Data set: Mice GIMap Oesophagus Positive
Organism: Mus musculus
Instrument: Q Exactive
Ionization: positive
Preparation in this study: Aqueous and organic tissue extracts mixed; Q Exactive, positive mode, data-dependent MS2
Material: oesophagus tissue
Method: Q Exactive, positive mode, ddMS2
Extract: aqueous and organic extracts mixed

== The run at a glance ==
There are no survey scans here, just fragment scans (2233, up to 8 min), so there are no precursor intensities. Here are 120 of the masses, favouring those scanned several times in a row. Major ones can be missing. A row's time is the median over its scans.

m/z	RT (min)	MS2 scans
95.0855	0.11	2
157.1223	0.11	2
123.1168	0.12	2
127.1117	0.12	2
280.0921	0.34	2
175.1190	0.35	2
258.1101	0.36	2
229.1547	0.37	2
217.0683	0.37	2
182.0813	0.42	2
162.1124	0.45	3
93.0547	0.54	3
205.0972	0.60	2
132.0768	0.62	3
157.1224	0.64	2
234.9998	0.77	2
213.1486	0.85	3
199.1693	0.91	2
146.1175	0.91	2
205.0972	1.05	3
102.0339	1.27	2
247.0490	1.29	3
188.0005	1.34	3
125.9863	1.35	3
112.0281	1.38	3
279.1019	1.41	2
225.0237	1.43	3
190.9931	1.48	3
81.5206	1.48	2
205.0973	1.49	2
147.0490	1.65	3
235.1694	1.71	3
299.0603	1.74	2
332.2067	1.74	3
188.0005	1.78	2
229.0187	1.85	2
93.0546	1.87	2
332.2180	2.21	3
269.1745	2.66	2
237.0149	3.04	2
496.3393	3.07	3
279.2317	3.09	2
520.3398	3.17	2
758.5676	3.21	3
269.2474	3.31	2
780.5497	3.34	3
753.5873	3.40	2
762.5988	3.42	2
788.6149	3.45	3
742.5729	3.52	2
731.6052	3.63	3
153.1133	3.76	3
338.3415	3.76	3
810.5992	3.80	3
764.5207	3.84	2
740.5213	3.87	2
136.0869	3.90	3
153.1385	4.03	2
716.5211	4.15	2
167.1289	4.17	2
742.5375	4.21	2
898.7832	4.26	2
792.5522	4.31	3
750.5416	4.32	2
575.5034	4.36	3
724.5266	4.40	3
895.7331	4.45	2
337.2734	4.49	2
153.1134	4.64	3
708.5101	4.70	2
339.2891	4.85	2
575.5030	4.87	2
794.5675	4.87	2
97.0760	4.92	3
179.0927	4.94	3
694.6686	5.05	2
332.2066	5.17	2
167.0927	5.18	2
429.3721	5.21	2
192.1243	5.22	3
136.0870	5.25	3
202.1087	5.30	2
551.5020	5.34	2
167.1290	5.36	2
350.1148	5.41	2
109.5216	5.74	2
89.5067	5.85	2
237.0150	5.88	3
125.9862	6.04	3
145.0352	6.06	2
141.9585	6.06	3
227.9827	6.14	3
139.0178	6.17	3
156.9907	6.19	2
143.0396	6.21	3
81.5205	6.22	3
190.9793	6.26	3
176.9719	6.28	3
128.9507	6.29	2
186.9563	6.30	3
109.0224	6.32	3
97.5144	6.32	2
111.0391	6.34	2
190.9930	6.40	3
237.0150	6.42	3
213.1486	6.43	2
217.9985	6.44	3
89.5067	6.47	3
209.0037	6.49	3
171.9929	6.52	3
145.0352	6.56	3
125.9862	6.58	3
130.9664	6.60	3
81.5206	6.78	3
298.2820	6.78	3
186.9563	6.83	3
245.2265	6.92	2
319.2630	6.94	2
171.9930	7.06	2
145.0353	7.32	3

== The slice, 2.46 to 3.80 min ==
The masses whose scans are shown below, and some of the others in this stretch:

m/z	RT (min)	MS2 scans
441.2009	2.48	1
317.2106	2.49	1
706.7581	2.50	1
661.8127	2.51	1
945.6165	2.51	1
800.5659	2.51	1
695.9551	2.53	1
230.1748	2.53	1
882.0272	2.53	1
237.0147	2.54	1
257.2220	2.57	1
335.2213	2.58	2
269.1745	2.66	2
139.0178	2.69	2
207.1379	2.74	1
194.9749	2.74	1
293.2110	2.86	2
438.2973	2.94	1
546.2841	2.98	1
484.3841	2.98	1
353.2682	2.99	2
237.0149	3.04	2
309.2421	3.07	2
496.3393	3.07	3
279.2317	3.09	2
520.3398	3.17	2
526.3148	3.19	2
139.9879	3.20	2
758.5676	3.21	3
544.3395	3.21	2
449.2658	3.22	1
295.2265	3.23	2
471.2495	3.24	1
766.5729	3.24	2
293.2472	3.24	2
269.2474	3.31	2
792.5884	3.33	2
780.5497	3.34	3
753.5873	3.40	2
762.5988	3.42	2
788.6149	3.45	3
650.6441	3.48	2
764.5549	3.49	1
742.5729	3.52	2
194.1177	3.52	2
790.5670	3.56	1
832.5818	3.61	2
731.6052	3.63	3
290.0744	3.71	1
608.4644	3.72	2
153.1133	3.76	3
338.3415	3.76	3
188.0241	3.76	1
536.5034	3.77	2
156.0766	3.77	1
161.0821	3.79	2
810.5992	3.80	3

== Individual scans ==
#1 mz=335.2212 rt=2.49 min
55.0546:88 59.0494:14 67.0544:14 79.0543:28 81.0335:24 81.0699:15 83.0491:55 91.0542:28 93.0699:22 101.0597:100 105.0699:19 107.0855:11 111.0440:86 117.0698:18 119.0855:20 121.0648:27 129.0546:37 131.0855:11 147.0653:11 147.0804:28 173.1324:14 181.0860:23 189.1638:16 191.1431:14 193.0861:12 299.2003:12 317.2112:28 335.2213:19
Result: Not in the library, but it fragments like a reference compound (CCC=CCC(O)C=CC1C(O)CC2OC(=CCCCC(=O)O)CC21) offset by -15.9949 = -O. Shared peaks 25, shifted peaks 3. Formula C20H30O4, [M+H]+. Suggests one oxygen fewer (a deoxy form). Treat the relationship as a lead only.
Peak assignments: 335.2213: C20H31O4+ precursor; 317.2112: C20H29O3+; 299.2003: C20H27O2+; 181.0860: C10H13O3+; 147.0804: C10H11O+; 147.0653: C6H11O4+; 131.0855: C10H11+; 129.0546: C6H9O3+; 121.0648: C8H9O+; 119.0855: C9H11+; 117.0698: C9H9+; 111.0440: C6H7O2+; 107.0855: C8H11+; 105.0699: C8H9+; 101.0597: C5H9O2+; 93.0699: C7H9+; 91.0542: C7H7+; 83.0491: C5H7O+; 81.0699: C6H9+; 79.0543: C6H7+; 67.0544: C5H7+; 55.0546: C4H7+

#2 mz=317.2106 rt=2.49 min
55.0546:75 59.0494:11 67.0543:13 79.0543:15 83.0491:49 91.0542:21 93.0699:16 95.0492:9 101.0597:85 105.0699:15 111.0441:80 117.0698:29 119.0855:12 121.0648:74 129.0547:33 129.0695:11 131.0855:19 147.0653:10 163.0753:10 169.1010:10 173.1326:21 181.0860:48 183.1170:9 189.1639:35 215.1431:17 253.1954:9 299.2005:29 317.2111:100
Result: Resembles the [M+H]+ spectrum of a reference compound (CCC=CCC(O)C=CC1C(O)CC2OC(=CCCCC(=O)O)CC21, m/z 351.2166); the precursor differs by -H2O2. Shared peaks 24, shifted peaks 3. Likely C20H28O3, observed as [M+H]+. The formula is firmer than the structure.
Peak assignments: 317.2111: C20H29O3+ precursor; 299.2005: C20H27O2+; 181.0860: C10H13O3+; 169.1010: C13H13+; 163.0753: C10H11O2+; 131.0855: C10H11+; 129.0695: C10H9+; 129.0547: C6H9O3+; 121.0648: C8H9O+; 119.0855: C9H11+; 117.0698: C9H9+; 111.0441: C6H7O2+; 105.0699: C8H9+; 101.0597: C5H9O2+; 95.0492: C6H7O+; 93.0699: C7H9+; 91.0542: C7H7+; 83.0491: C5H7O+; 79.0543: C6H7+; 67.0543: C5H7+; 55.0546: C4H7+

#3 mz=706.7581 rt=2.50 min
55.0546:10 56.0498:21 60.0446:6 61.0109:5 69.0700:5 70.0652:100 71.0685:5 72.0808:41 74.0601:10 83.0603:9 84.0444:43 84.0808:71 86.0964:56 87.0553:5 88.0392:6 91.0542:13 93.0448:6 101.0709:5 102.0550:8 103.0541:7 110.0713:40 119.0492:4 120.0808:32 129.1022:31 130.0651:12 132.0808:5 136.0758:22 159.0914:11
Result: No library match. Formula: undetermined. Low-mass fragments fit 159.0914 C10H11N2+, 136.0758 C8H10NO+, 130.0651 C9H8N+, 129.1022 C6H13N2O+, 120.0808 C8H10N+, 110.0713 C5H8N3+, 103.0541 C8H7+, 102.0550 C4H8NO2+, 101.0709 C4H9N2O+, 93.0448 C5H5N2+, 91.0542 C7H7+, 88.0392 C3H6NO2+, 87.0553 C3H7N2O+, 86.0964 C5H12N+, 84.0808 C5H10N+, 84.0444 C4H6NO+, 83.0603 C4H7N2+, 74.0601 C3H8NO+, 72.0808 C4H10N+, 70.0652 C4H8N+, 69.0700 C5H9+, 60.0446 C2H6NO+, 56.0498 C3H6N+, 55.0546 C4H7+. Possible markers: 136.0758 (tyrosine immonium), 120.0808 (phenylalanine immonium), 110.0713 (histidine immonium).

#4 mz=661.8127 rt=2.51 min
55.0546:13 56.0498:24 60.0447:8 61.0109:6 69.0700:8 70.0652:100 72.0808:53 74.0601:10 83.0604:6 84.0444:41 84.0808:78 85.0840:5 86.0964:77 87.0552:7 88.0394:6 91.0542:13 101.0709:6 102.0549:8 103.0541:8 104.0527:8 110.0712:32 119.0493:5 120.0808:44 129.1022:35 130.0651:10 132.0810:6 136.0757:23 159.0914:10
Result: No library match. Formula: undetermined. Low-mass fragments fit 159.0914 C10H11N2+, 136.0757 C8H10NO+, 132.0810 C9H10N+, 130.0651 C9H8N+, 129.1022 C6H13N2O+, 120.0808 C8H10N+, 110.0712 C5H8N3+, 103.0541 C8H7+, 102.0549 C4H8NO2+, 101.0709 C4H9N2O+, 91.0542 C7H7+, 88.0394 C3H6NO2+, 87.0552 C3H7N2O+, 86.0964 C5H12N+, 84.0808 C5H10N+, 84.0444 C4H6NO+, 83.0604 C4H7N2+, 74.0601 C3H8NO+, 72.0808 C4H10N+, 70.0652 C4H8N+, 69.0700 C5H9+, 60.0447 C2H6NO+, 56.0498 C3H6N+, 55.0546 C4H7+. Possible markers: 136.0757 (tyrosine immonium), 120.0808 (phenylalanine immonium), 110.0712 (histidine immonium).

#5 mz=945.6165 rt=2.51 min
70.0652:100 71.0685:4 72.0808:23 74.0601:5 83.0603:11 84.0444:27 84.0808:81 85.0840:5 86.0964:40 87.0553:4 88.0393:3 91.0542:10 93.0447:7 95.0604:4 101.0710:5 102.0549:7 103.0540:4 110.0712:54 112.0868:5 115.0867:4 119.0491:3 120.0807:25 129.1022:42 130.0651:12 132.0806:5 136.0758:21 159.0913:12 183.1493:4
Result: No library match. Formula: undetermined. Low-mass fragments fit 159.0913 C10H11N2+, 136.0758 C8H10NO+, 132.0806 C9H10N+, 130.0651 C9H8N+, 129.1022 C6H13N2O+, 120.0807 C8H10N+, 110.0712 C5H8N3+, 102.0549 C4H8NO2+, 93.0447 C5H5N2+, 91.0542 C7H7+, 86.0964 C5H12N+, 84.0808 C5H10N+, 84.0444 C4H6NO+, 83.0603 C4H7N2+, 74.0601 C3H8NO+, 72.0808 C4H10N+, 70.0652 C4H8N+. Possible markers: 136.0758 (tyrosine immonium), 120.0807 (phenylalanine immonium), 110.0712 (histidine immonium).

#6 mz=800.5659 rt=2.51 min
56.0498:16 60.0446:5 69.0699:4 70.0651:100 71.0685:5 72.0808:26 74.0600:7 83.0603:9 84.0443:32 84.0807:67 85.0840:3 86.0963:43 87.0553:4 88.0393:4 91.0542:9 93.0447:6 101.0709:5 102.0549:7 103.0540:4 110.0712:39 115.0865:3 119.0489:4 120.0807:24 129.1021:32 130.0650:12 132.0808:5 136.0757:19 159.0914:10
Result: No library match. Formula: undetermined. Low-mass fragments fit 159.0914 C10H11N2+, 136.0757 C8H10NO+, 132.0808 C9H10N+, 130.0650 C9H8N+, 129.1021 C6H13N2O+, 120.0807 C8H10N+, 110.0712 C5H8N3+, 102.0549 C4H8NO2+, 93.0447 C5H5N2+, 91.0542 C7H7+, 86.0963 C5H12N+, 84.0807 C5H10N+, 84.0443 C4H6NO+, 83.0603 C4H7N2+, 74.0600 C3H8NO+, 72.0808 C4H10N+, 70.0651 C4H8N+, 60.0446 C2H6NO+, 56.0498 C3H6N+. Possible markers: 136.0757 (tyrosine immonium), 120.0807 (phenylalanine immonium), 110.0712 (histidine immonium).

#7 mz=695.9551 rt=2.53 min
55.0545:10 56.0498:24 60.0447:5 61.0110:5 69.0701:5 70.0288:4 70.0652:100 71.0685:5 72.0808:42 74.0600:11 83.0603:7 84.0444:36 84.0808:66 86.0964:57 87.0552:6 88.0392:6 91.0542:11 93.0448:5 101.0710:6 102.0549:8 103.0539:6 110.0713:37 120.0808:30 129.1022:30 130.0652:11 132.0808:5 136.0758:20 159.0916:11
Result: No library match. Formula: undetermined. Low-mass fragments fit 159.0916 C10H11N2+, 136.0758 C8H10NO+, 132.0808 C9H10N+, 130.0652 C9H8N+, 129.1022 C6H13N2O+, 120.0808 C8H10N+, 110.0713 C5H8N3+, 103.0539 C8H7+, 102.0549 C4H8NO2+, 101.0710 C4H9N2O+, 91.0542 C7H7+, 88.0392 C3H6NO2+, 87.0552 C3H7N2O+, 86.0964 C5H12N+, 84.0808 C5H10N+, 84.0444 C4H6NO+, 83.0603 C4H7N2+, 74.0600 C3H8NO+, 72.0808 C4H10N+, 70.0652 C4H8N+, 60.0447 C2H6NO+, 56.0498 C3H6N+, 55.0545 C4H7+. Possible markers: 136.0758 (tyrosine immonium), 120.0808 (phenylalanine immonium), 110.0713 (histidine immonium).

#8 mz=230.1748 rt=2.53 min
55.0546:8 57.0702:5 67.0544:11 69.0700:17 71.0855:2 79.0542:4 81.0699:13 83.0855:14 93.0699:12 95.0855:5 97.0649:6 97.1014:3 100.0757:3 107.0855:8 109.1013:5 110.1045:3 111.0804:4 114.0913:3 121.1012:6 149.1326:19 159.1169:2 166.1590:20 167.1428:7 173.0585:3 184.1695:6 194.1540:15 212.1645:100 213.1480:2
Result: Ion C12H24NO3+, likely [M+H]+ of C12H23NO3; structure open. Estimated probability 0.96.
Peak assignments: 212.1645: C12H22NO2+; 194.1540: C12H20NO+; 184.1695: C11H22NO+; 167.1428: C11H19O+; 166.1590: C11H20N+; 149.1326: C11H17+; 121.1012: C9H13+; 111.0804: C7H11O+; 109.1013: C8H13+; 107.0855: C8H11+; 97.0649: C6H9O+; 95.0855: C7H11+; 93.0699: C7H9+; 83.0855: C6H11+; 81.0699: C6H9+; 69.0700: C5H9+; 67.0544: C5H7+; 57.0702: C4H9+; 55.0546: C4H7+
Chance of each structure for C12H23NO3 [M+H]+: 12-amino-12-oxododecanoic acid, NC(=O)CCCCCCCCCCC(=O)O (in silico) (0.21); something else (0.79)

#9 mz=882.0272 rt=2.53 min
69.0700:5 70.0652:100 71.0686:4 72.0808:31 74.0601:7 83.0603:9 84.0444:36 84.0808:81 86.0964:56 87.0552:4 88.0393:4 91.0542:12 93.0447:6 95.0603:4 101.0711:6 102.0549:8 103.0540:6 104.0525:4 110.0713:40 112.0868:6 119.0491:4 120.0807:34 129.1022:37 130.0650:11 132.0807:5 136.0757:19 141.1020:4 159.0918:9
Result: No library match. Formula: undetermined. Low-mass fragments fit 159.0918 C10H11N2+, 136.0757 C8H10NO+, 130.0650 C9H8N+, 129.1022 C6H13N2O+, 120.0807 C8H10N+, 112.0868 C5H10N3+, 110.0713 C5H8N3+, 103.0540 C8H7+, 102.0549 C4H8NO2+, 101.0711 C4H9N2O+, 93.0447 C5H5N2+, 91.0542 C7H7+, 86.0964 C5H12N+, 84.0808 C5H10N+, 84.0444 C4H6NO+, 83.0603 C4H7N2+, 74.0601 C3H8NO+, 72.0808 C4H10N+, 70.0652 C4H8N+. Possible markers: 136.0757 (tyrosine immonium), 120.0807 (phenylalanine immonium), 110.0713 (histidine immonium).

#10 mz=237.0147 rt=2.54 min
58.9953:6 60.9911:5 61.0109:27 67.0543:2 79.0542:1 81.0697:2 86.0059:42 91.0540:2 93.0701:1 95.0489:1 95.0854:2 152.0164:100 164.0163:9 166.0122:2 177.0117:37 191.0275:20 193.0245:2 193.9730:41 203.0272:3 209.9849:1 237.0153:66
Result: Ion C10H9N2OS2+, likely [M+H]+ of C10H8N2OS2; structure open. Estimated probability 1.00.
Peak assignments: 237.0153: C10H9N2OS2+ precursor; 191.0275: C9H7N2OS+; 177.0117: C8H5N2OS+; 164.0163: C8H6NOS+; 152.0164: C7H6NOS+; 86.0059: C3H4NS+; 61.0109: C2H5S+; 58.9953: C2H3S+
Chance of each structure for C10H8N2OS2 [M+H]+: 2-(4,5-dihydro-1,3-thiazol-2-yl)-1,3-benzothiazol-6-ol, Oc1ccc2nc(C3=NCCS3)sc2c1 (0.37); 2-(4,5-dihydro-1,3-thiazol-2-yl)-1,3-benzothiazol-4-ol, Oc1cccc2sc(C3=NCCS3)nc12 (0.07); something else (0.56)

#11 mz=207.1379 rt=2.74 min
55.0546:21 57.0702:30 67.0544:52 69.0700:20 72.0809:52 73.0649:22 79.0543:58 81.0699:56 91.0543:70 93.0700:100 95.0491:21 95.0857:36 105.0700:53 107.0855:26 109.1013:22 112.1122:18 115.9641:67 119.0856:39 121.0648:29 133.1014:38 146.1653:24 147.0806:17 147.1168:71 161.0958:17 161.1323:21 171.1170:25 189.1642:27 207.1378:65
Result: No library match. Formula: undetermined. Precursor loses 2 H2O to 171.1170, CH2O2 to 161.1323, C2H6O to 161.0958, C2H4O2 to 147.1168. Low-mass fragments fit 161.1323 C12H17+, 147.1168 C11H15+, 146.1653 C7H20N3+, 133.1014 C10H13+, 121.0648 C8H9O+, 119.0856 C9H11+, 112.1122 C7H14N+, 109.1013 C8H13+, 107.0855 C8H11+, 105.0700 C8H9+, 95.0857 C7H11+, 95.0491 C6H7O+, 93.0700 C7H9+, 91.0543 C7H7+, 81.0699 C6H9+, 79.0543 C6H7+, 73.0649 C4H9O+, 72.0809 C4H10N+, 69.0700 C5H9+, 67.0544 C5H7+, 57.0702 C4H9+, 55.0546 C4H7+. Possible markers: 91.0543 (benzyl or tropylium).

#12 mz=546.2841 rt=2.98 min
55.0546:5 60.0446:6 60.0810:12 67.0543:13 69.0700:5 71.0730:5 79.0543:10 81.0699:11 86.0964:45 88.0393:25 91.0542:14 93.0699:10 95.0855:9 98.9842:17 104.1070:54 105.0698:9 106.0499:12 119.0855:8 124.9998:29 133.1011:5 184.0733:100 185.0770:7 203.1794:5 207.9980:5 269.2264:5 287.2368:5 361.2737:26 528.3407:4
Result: A weak lead: LPS 20:4, C26H44NO9P, [M+H]+. A better scan would help confirm this. Estimated probability 0.51.
Peak assignments: 361.2737: C23H37O3+; 287.2368: C20H31O+; 269.2264: C20H29+; 203.1794: C15H23+; 184.0733: C5H15NO4P+; 133.1011: C10H13+; 124.9998: C2H6O4P+; 119.0855: C9H11+; 106.0499: C3H8NO3+; 105.0698: C8H9+; 104.1070: C5H14NO+; 98.9842: H4O4P+; 95.0855: C7H11+; 93.0699: C7H9+; 91.0542: C7H7+; 88.0393: C3H6NO2+; 86.0964: C5H12N+; 81.0699: C6H9+; 79.0543: C6H7+; 69.0700: C5H9+; 67.0543: C5H7+; 60.0810: C3H10N+; 60.0446: C2H6NO+; 55.0546: C4H7+

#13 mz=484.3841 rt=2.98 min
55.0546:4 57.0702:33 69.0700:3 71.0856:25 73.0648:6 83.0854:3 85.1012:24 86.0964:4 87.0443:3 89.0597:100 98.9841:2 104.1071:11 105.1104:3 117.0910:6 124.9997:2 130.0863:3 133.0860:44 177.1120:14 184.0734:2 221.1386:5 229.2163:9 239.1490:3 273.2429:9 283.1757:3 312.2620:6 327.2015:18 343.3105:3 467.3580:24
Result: Tentatively CCCCCCCCCCOCCOCCOCCOCCOCCOCCOCCO or a related isomer (C24H50O8, [M+NH4]+). Estimated probability 0.67.
Peak assignments: 467.3580: C24H51O8+; 327.2015: C14H31O8+; 229.2163: C14H29O2+; 221.1386: C10H21O5+; 177.1120: C8H17O4+; 133.0860: C6H13O3+; 117.0910: C6H13O2+; 89.0597: C4H9O2+; 85.1012: C6H13+; 73.0648: C4H9O+; 71.0856: C5H11+; 57.0702: C4H9+

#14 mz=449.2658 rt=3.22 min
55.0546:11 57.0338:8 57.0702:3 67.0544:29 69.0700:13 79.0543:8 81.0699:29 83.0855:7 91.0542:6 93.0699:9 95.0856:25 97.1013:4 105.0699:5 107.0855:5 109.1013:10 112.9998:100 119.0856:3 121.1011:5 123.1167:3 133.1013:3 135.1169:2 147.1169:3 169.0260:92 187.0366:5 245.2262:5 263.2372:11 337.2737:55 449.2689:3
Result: Tentatively CCCCCC=CCC=CCCCCCCCC(=O)OCC(O)COP(=O)(O)OC or a related isomer (C22H41O7P, [M+H]+). Estimated probability 0.53.
Peak assignments: 449.2689: C22H42O7P+ precursor; 337.2737: C21H37O3+; 263.2372: C18H31O+; 245.2262: C18H29+; 187.0366: C4H12O6P+; 169.0260: C4H10O5P+; 121.1011: C9H13+; 112.9998: CH6O4P+; 109.1013: C8H13+; 107.0855: C8H11+; 105.0699: C8H9+; 95.0856: C7H11+; 93.0699: C7H9+; 91.0542: C7H7+; 83.0855: C6H11+; 81.0699: C6H9+; 79.0543: C6H7+; 69.0700: C5H9+; 67.0544: C5H7+; 57.0338: C3H5O+; 55.0546: C4H7+

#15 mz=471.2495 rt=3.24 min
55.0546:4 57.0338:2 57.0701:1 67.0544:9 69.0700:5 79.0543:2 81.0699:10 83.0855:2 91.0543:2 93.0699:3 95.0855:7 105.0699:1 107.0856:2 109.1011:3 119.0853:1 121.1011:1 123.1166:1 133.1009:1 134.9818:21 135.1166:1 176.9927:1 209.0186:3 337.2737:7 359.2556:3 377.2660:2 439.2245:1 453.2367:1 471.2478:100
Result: Elutes with scan 14, and together they fit one molecule, C22H41O7P, as [M+H]+ there and [M+Na]+ here. Tentatively CCCCCC=CCC=CCCCCCCCC(=O)OCC(O)COP(=O)(O)OC or a related isomer (C22H41O7P, [M+Na]+). Estimated probability 0.57. Class: Glycerophospholipids.
Peak assignments: 471.2478: C22H41NaO7P+ precursor; 453.2367: C22H39NaO6P+; 377.2660: C21H38NaO4+; 359.2556: C21H36NaO3+; 337.2737: C21H37O3+; 209.0186: C4H11NaO6P+; 176.9927: C3H7NaO5P+; 134.9818: CH5NaO4P+; 123.1166: C9H15+; 121.1011: C9H13+; 119.0853: C9H11+; 109.1011: C8H13+; 107.0856: C8H11+; 105.0699: C8H9+; 95.0855: C7H11+; 93.0699: C7H9+; 91.0543: C7H7+; 83.0855: C6H11+; 81.0699: C6H9+; 79.0543: C6H7+; 69.0700: C5H9+; 67.0544: C5H7+; 57.0701: C4H9+; 57.0338: C3H5O+; 55.0546: C4H7+

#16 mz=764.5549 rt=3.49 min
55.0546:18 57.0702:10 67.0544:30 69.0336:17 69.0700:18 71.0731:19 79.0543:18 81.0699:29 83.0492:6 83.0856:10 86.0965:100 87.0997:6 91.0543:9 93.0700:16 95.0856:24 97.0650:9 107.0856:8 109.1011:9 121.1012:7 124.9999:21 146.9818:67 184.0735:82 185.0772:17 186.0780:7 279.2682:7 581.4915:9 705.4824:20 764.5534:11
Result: A weak lead: PC O-34:3, C42H80NO7P, [M+Na]+. Estimated probability 0.84.
Peak assignments: 764.5534: C42H80NNaO7P+ precursor; 705.4824: C39H71NaO7P+; 279.2682: C19H35O+; 146.9818: C2H5NaO4P+; 121.1012: C9H13+; 109.1011: C8H13+; 107.0856: C8H11+; 97.0650: C6H9O+; 95.0856: C7H11+; 93.0700: C7H9+; 91.0543: C7H7+; 86.0965: C5H12N+; 83.0856: C6H11+; 83.0492: C5H7O+; 81.0699: C6H9+; 79.0543: C6H7+; 69.0700: C5H9+; 69.0336: C4H5O+; 67.0544: C5H7+; 57.0702: C4H9+; 55.0546: C4H7+

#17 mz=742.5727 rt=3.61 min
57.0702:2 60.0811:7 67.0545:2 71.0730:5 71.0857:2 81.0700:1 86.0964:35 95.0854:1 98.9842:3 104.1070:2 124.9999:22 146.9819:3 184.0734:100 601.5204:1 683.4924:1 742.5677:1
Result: Comes out with scan 16, and together they fit one molecule, C42H80NO7P, as [M+Na]+ there and [M+H]+ here. Likely the lipid PC O-34:3 (C42H80NO7P, [M+H]+). Estimated probability 0.88.
Peak assignments: 742.5677: C42H81NO7P+ precursor; 184.0734: C5H15NO4P+; 124.9999: C2H6O4P+; 86.0964: C5H12N+; 60.0811: C3H10N+

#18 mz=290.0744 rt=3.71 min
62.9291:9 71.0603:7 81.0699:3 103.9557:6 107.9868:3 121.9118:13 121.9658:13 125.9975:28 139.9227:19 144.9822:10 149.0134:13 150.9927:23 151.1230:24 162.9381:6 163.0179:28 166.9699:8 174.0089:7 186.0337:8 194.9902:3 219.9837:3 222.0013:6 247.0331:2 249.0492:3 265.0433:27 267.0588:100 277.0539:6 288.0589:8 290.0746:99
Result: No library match. Formula: undetermined. Low-mass fragments fit 71.0603 C3H7N2+.

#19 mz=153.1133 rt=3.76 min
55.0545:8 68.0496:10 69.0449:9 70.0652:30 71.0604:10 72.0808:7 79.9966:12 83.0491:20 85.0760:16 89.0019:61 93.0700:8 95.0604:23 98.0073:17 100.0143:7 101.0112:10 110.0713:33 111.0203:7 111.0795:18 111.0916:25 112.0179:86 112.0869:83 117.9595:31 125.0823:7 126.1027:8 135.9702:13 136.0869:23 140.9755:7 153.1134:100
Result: Ion formula C7H13N4+; adduct and structure open. Estimated probability 0.97.
Peak assignments: 153.1134: C7H13N4+ precursor; 136.0869: C7H10N3+; 126.1027: C6H12N3+; 125.0823: C5H9N4+; 112.0869: C5H10N3+; 111.0916: C6H11N2+; 110.0713: C5H8N3+; 95.0604: C5H7N2+; 85.0760: C4H9N2+; 72.0808: C4H10N+; 71.0604: C3H7N2+; 70.0652: C4H8N+; 69.0449: C3H5N2+; 68.0496: C4H6N+; 55.0545: C4H7+

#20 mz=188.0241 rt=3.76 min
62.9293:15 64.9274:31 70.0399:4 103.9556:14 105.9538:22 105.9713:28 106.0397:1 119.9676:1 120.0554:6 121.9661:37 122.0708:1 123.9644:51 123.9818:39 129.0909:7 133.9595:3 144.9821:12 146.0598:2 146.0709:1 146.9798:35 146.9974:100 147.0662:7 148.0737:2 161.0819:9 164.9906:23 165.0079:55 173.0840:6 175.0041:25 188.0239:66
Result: Reads as iron adduct ion (FeC5H12N2O2+). Estimated probability 0.81.

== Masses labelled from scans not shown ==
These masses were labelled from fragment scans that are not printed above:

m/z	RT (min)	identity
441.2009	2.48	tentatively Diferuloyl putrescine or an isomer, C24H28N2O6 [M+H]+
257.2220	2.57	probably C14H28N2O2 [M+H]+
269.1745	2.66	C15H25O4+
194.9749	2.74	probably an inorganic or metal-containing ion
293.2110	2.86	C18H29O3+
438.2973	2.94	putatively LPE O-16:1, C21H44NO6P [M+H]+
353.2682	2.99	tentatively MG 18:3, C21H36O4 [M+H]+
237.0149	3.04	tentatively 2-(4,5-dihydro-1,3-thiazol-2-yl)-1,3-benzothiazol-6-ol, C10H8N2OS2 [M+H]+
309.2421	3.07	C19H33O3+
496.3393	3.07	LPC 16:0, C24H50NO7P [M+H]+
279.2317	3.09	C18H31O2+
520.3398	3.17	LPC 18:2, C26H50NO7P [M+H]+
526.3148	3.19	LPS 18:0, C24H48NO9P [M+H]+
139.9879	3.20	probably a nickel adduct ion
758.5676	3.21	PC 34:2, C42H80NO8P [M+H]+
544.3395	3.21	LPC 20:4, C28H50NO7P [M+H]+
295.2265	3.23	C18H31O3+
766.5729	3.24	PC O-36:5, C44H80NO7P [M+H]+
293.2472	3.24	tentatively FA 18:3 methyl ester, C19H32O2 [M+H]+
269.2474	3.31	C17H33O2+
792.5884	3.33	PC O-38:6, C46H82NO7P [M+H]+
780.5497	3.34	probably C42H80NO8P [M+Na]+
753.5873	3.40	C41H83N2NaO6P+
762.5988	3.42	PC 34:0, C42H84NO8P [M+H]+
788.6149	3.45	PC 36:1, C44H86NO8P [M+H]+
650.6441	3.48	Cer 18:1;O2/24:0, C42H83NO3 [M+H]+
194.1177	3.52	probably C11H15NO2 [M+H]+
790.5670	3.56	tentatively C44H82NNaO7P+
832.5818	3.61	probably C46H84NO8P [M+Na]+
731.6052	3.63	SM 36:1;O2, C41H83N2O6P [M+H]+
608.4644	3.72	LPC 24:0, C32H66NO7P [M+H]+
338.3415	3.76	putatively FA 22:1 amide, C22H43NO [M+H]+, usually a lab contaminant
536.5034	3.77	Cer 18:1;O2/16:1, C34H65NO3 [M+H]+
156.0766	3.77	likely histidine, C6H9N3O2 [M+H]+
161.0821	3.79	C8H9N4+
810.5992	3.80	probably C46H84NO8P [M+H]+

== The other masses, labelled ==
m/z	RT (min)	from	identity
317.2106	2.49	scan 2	probably C20H28O3 [M+H]+
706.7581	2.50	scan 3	no label
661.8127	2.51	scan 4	no label
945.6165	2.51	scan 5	no label
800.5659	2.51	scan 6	no label
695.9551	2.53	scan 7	no label
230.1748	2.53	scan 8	probably C12H23NO3 [M+H]+
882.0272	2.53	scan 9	no label
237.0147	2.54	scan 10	probably C10H8N2OS2 [M+H]+
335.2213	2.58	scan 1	probably C20H30O4 [M+H]+
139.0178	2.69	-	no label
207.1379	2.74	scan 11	no label
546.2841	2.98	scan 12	tentatively LPS 20:4, C26H44NO9P [M+H]+
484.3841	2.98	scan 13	tentatively CCCCCCCCCCOCCOCCOCCOCCOCCOCCOCCO or an isomer, C24H50O8 [M+NH4]+, usually a lab contaminant
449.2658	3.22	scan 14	tentatively CCCCCC=CCC=CCCCCCCCC(=O)OCC(O)COP(=O)(O)OC or an isomer, C22H41O7P [M+H]+
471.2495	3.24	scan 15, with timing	probably [M+Na]+ of the molecule that gives 449.2658 (tentatively CCCCCC=CCC=CCCCCCCCC(=O)OCC(O)COP(=O)(O)OC or an isomer)
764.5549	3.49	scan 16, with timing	probably [M+Na]+ of the molecule that gives 742.5729 (likely PC O-34:3)
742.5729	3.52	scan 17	likely PC O-34:3, C42H80NO7P [M+H]+
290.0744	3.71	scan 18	no label
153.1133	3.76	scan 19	C7H13N4+
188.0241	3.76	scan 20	probably an iron adduct ion

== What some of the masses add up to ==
- At 3.22 min, 2 masses probably come from one molecule, tentatively CCCCCC=CCC=CCCCCCCCC(=O)OCC(O)COP(=O)(O)OC or an isomer (C22H41O7P): 449.2658 [M+H]+ and 471.2495 [M+Na]+.
- At 3.52 min, 2 masses probably come from one molecule, likely PC O-34:3 (C42H80NO7P): 742.5729 [M+H]+ and 764.5549 [M+Na]+.